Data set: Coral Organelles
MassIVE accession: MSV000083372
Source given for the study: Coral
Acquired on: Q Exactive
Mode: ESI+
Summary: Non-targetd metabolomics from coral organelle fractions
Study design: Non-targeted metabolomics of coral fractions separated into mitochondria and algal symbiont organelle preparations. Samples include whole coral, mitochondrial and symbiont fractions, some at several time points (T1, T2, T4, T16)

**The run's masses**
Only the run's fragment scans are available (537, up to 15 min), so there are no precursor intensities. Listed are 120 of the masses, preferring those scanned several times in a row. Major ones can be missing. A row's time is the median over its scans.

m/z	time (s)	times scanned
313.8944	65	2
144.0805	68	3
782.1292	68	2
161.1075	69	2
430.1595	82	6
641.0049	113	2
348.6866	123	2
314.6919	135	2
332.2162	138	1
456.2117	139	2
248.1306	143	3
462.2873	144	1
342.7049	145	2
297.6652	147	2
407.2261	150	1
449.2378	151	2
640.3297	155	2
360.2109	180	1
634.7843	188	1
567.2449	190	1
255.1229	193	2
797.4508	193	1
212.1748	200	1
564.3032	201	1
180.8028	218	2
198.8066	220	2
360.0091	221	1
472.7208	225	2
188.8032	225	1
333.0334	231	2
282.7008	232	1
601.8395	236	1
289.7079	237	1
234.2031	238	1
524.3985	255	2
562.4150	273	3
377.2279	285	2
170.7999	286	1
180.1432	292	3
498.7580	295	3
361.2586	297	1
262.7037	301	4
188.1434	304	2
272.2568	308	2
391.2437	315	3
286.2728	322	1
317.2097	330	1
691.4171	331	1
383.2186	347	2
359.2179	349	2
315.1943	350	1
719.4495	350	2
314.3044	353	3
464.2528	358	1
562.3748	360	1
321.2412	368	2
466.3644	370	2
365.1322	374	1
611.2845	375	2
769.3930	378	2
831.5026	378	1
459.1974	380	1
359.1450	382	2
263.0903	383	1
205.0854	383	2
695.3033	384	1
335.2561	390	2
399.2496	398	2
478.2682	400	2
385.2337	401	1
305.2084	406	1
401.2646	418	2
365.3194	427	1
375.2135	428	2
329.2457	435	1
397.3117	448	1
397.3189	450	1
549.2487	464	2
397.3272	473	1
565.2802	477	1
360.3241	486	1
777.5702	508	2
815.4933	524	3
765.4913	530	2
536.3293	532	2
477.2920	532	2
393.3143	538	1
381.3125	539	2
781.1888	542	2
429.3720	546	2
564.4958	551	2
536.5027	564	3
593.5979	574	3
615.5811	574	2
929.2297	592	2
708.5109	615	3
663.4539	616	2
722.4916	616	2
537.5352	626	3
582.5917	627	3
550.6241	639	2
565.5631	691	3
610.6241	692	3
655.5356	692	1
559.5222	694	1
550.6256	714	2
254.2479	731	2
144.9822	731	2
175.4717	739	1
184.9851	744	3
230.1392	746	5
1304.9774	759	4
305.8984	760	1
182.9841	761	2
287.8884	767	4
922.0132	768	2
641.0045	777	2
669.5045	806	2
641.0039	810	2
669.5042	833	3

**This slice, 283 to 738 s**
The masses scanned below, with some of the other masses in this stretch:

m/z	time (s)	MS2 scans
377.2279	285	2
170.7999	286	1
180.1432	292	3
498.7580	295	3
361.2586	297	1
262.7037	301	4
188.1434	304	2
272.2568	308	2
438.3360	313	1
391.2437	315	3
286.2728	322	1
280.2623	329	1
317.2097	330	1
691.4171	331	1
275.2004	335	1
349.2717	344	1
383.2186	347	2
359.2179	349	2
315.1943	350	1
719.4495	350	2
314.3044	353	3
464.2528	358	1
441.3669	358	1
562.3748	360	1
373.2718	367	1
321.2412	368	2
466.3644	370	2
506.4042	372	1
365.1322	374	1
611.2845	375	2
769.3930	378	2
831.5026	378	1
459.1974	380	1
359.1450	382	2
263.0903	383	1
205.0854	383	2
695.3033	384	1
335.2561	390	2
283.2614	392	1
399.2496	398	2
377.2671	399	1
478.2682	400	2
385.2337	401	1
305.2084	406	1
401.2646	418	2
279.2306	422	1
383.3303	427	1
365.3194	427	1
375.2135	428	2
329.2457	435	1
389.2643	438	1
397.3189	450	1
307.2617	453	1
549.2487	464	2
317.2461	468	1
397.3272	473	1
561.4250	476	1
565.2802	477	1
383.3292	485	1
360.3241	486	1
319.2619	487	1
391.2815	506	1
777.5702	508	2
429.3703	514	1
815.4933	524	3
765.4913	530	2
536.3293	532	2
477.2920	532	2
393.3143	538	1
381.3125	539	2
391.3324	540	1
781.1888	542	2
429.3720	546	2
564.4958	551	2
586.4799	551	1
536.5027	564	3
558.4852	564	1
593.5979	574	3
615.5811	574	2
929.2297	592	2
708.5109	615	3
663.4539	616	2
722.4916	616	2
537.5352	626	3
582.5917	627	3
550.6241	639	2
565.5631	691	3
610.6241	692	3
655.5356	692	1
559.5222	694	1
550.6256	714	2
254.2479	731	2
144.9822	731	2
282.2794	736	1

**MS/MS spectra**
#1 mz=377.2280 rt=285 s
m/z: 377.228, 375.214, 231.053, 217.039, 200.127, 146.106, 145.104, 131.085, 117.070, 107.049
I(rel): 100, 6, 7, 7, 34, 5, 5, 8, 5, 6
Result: Small ions: 117.070 C9H9+, 107.049 C7H7O+. Formula: undetermined. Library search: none.

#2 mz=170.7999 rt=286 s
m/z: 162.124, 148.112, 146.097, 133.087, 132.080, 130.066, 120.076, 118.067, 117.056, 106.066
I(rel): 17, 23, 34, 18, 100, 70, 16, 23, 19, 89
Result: Formula: undetermined. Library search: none.

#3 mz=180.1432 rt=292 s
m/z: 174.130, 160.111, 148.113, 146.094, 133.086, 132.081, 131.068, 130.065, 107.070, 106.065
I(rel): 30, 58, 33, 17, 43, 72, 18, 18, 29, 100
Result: Formula: undetermined. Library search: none.

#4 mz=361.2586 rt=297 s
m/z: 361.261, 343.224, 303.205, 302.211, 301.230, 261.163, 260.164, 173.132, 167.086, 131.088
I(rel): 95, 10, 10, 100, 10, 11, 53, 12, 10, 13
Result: Formula: undetermined. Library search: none.

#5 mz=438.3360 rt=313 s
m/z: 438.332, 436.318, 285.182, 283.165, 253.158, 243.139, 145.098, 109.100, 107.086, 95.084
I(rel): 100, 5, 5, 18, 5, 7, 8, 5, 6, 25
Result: Small ions: 107.086 C8H11+. Formula: undetermined. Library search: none.

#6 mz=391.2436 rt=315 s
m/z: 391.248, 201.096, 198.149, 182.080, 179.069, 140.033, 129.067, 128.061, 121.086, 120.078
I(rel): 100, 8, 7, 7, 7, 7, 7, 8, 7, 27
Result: Small ions: 121.086 C5H13O3+. Formula: undetermined. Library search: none.

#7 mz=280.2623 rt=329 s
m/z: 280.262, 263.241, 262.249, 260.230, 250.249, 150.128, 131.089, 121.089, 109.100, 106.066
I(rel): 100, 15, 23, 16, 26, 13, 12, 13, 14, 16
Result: Small ions: 150.128 C10H16N+. Formula: undetermined. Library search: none.

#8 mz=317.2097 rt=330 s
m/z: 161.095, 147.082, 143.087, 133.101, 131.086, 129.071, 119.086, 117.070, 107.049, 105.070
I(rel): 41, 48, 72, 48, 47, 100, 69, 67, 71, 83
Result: Small ions: 133.101 C10H13+, 131.086 C10H11+, 117.070 C9H9+, 107.049 C7H7O+, 105.070 C8H9+. Formula: undetermined. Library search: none.

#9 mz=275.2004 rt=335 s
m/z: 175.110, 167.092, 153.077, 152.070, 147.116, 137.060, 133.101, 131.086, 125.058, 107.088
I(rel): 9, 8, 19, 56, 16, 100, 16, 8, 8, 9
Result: Tentative composition C18H27O2+.
Assigned peaks:
- 137.060: C8H9O2+
- 133.101: C10H13+
- 131.086: C10H11+

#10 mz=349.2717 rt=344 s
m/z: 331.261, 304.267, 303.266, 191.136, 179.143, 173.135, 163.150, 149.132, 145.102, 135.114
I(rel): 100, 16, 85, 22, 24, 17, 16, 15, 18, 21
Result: Mass differences fit H2O to 331.261, CH2O2 to 303.266. Tentative formulas, best first: C20H38NaO3+ 0.17. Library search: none.

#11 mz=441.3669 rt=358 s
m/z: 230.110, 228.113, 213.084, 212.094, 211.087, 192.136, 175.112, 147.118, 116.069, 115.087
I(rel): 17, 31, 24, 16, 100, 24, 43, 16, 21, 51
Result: Formula: undetermined. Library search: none.

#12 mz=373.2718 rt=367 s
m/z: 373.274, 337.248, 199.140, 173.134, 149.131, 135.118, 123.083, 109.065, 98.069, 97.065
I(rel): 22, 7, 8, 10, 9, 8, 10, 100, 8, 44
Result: Small ions: 135.118 C10H15+, 109.065 C7H9O+, 97.065 C6H9O+. Formula: undetermined. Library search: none.

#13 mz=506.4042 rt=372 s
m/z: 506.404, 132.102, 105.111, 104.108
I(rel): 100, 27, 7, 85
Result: Small ions: 104.108 C5H14NO+. Commonly read as 104.108 (choline), though other structures fit. Tentative formulas, best first: C27H56NO7+ 0.16. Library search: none.

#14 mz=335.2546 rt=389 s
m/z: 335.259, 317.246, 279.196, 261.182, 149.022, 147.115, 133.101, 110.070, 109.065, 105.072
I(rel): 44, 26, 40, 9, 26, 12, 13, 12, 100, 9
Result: Small ions: 133.101 C10H13+, 109.065 C7H9O+. Formula: undetermined. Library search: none.

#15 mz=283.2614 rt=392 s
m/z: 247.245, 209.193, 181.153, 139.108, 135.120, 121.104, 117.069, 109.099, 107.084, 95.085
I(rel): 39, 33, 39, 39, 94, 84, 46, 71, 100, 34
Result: Small ions: 95.085 C7H11+. Formula: undetermined. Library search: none.

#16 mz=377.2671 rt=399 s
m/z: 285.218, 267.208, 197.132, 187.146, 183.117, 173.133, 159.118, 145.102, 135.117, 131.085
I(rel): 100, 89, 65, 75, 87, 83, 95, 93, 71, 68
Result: Ion formula C23H37O4+; adduct and structure open.

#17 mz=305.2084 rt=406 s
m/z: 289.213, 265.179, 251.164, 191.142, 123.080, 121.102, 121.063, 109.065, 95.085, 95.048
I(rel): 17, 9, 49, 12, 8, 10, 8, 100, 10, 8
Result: Small ions: 123.080 C8H11O+, 121.102 C9H13+, 109.065 C7H9O+, 95.085 C7H11+. Formula: undetermined. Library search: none.

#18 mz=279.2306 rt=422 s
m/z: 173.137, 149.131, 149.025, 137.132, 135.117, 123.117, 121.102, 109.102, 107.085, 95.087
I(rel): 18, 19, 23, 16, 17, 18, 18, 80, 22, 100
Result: Small ions: 137.132 C10H17+, 135.117 C10H15+, 123.117 C9H15+, 109.102 C8H13+. Formula: undetermined. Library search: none.

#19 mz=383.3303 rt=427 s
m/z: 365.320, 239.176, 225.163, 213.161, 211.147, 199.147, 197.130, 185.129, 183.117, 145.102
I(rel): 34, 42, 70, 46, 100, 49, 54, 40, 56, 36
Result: Mass differences fit H2O to 365.320. Small ions: 145.102 C11H13+. Formula: undetermined. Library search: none.

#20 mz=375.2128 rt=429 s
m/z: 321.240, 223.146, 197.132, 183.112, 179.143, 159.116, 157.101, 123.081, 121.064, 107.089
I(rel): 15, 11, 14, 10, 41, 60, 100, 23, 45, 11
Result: Tentative composition C20H32NaO5+. A better scan would help confirm this.
Assigned peaks:
- 197.132: C15H17+
- 179.143: C12H19O+
- 157.101: C12H13+
- 123.081: C8H11O+
- 121.064: C8H9O+

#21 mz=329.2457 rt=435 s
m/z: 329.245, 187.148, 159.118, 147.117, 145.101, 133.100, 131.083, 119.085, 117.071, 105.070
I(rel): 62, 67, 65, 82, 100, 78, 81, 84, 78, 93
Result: Small ions: 147.117 C11H15+, 145.101 C11H13+, 119.085 C9H11+, 105.070 C8H9+. Formula: undetermined. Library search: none.

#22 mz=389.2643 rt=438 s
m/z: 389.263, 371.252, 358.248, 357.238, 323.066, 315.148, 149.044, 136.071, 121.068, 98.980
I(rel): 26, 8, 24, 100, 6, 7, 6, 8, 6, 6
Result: Mass differences fit CH4O to 357.238. Tentative formulas, best first: C19H37N2O6+ 0.48. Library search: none.

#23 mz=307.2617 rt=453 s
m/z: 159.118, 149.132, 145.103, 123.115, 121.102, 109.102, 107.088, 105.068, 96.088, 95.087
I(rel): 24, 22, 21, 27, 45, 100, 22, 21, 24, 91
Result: Small ions: 109.102 C8H13+. Formula: undetermined. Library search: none.

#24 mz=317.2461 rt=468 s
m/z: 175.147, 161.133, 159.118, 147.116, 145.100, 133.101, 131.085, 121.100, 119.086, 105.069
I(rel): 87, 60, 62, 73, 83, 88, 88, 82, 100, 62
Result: Ion formula C21H33O2+; adduct and structure open.
Assigned peaks:
- 161.133: C12H17+
- 159.118: C12H15+
- 133.101: C10H13+
- 131.085: C10H11+
- 121.100: C9H13+
- 119.086: C9H11+

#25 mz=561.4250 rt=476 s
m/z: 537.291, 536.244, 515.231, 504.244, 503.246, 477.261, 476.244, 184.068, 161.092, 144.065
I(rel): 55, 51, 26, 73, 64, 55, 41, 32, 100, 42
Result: Small ions: 161.092 C6H13N2O3+. Formula: undetermined. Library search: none.

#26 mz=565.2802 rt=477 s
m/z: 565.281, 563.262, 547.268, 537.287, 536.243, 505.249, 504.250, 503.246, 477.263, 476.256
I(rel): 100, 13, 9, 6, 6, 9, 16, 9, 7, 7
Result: Formula only (level 4): C27H33FN10O3, [M+H]+.
Assigned peaks:
- 565.281: precursor
- 547.268: C27H32FN10O2+ (H2O lost)
- 537.287: C26H34FN10O2+ (CO lost)
- 536.243: C25H29FN10O3+•
- 505.249: C26H30FN8O2+ (CH4N2O lost)
- 504.250: C25H29FN10O+•
- 476.256: C26H31FN7O+ (CH3N3O2 lost)

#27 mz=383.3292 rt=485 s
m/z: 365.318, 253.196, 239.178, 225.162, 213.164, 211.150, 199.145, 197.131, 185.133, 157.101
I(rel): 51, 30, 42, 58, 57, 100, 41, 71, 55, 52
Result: Tentative composition C27H43O+. A better scan would help confirm this.

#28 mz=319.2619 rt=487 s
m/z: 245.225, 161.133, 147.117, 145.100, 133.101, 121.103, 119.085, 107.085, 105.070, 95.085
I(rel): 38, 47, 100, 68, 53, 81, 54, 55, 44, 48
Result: Tentatively the lipid FA 20:4 methyl ester (C21H34O2, [M+H]+).

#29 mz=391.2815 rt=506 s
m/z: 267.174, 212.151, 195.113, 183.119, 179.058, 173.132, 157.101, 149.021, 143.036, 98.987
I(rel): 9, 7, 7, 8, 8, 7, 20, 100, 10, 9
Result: Small ions: 173.132 C13H17+, 157.101 C12H13+. Formula: undetermined. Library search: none.

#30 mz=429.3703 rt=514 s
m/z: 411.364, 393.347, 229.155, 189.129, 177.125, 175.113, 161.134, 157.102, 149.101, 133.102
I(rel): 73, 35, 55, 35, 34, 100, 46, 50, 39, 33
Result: Small ions: 133.102 C10H13+. Formula: undetermined. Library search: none.

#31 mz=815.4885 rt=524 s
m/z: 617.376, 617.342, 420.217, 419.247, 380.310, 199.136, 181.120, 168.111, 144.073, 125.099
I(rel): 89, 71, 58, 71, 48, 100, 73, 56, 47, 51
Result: Tentative composition C44H72NaO12+. A better scan would help confirm this.

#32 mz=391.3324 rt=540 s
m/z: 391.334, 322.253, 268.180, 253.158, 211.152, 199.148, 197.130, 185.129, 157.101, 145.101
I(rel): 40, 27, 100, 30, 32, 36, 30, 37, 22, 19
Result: Small ions: 157.101 C12H13+. Formula: undetermined. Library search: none.

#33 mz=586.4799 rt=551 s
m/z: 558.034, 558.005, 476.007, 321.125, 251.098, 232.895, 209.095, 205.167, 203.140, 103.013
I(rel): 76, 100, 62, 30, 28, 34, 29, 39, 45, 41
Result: Tentative composition C35H65NNaO4+. This ion alone may not settle the call.

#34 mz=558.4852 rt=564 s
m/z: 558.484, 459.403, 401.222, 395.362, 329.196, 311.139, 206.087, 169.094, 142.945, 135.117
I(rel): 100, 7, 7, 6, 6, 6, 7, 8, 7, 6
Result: Ion formula C34H65NNaO3+; adduct and structure open. This ion alone may not settle the call.

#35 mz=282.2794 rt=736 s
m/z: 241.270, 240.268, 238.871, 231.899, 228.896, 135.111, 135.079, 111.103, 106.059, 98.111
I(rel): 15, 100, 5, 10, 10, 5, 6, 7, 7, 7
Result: C18H36NO+; most likely C18H35NO as [M+H]+. No structure assigned.
Assigned peaks:
- 240.268: C16H34N+ (C2H2O lost)

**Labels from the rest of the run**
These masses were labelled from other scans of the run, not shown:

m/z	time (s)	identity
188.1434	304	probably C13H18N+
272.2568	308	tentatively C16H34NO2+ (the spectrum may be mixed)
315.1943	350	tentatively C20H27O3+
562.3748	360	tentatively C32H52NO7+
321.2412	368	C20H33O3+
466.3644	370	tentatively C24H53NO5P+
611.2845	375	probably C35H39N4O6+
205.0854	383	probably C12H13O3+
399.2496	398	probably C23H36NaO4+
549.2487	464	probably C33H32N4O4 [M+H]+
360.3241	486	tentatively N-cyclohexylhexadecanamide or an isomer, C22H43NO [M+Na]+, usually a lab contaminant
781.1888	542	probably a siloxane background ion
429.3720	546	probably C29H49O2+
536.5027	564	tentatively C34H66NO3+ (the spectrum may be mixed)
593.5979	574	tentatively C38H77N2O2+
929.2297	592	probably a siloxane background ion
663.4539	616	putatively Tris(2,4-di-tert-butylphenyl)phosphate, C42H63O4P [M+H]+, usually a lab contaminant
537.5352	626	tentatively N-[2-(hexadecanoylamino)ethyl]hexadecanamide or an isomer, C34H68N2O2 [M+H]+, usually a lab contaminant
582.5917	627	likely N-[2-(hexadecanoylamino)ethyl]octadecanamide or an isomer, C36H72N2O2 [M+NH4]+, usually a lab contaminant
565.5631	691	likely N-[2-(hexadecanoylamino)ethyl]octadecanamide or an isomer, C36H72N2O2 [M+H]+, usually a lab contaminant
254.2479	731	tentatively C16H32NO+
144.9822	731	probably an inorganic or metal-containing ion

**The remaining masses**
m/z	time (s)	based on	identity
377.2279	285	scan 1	unknown
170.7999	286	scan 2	unknown
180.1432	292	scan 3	unknown
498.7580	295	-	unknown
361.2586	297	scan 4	unknown
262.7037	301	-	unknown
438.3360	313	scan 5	unknown
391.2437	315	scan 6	unknown
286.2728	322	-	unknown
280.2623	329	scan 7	unknown
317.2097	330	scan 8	unknown
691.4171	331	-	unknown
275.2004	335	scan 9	tentatively C18H27O2+
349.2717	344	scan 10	unknown
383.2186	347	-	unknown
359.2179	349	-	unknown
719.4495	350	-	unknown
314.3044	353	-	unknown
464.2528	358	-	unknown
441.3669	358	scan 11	unknown
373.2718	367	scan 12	unknown
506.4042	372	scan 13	unknown
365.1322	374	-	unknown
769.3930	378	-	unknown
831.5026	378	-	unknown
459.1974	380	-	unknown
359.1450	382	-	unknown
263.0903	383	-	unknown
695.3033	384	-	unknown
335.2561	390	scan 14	unknown
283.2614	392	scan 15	unknown
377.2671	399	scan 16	probably C23H37O4+
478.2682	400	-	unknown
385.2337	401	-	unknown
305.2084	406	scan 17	unknown
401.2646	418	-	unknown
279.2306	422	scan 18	unknown
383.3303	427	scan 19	unknown
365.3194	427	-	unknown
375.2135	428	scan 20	tentatively C20H32NaO5+
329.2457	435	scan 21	unknown
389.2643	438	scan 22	unknown
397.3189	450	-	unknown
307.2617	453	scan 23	unknown
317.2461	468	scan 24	C21H33O2+
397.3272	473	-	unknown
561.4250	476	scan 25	unknown
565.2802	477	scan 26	probably C27H33FN10O3 [M+H]+
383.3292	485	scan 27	tentatively C27H43O+
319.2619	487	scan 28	tentatively FA 20:4 methyl ester, C21H34O2 [M+H]+
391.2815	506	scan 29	unknown
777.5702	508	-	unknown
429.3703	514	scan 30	unknown
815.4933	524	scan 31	tentatively C44H72NaO12+
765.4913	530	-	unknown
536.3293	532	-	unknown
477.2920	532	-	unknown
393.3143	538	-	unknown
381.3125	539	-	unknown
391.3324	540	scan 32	unknown
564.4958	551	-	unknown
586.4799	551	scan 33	tentatively C35H65NNaO4+
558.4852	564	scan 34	probably C34H65NNaO3+
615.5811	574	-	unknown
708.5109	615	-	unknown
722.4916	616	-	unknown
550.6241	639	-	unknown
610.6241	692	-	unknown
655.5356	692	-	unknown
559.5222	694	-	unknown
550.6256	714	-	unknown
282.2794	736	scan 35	probably C18H35NO [M+H]+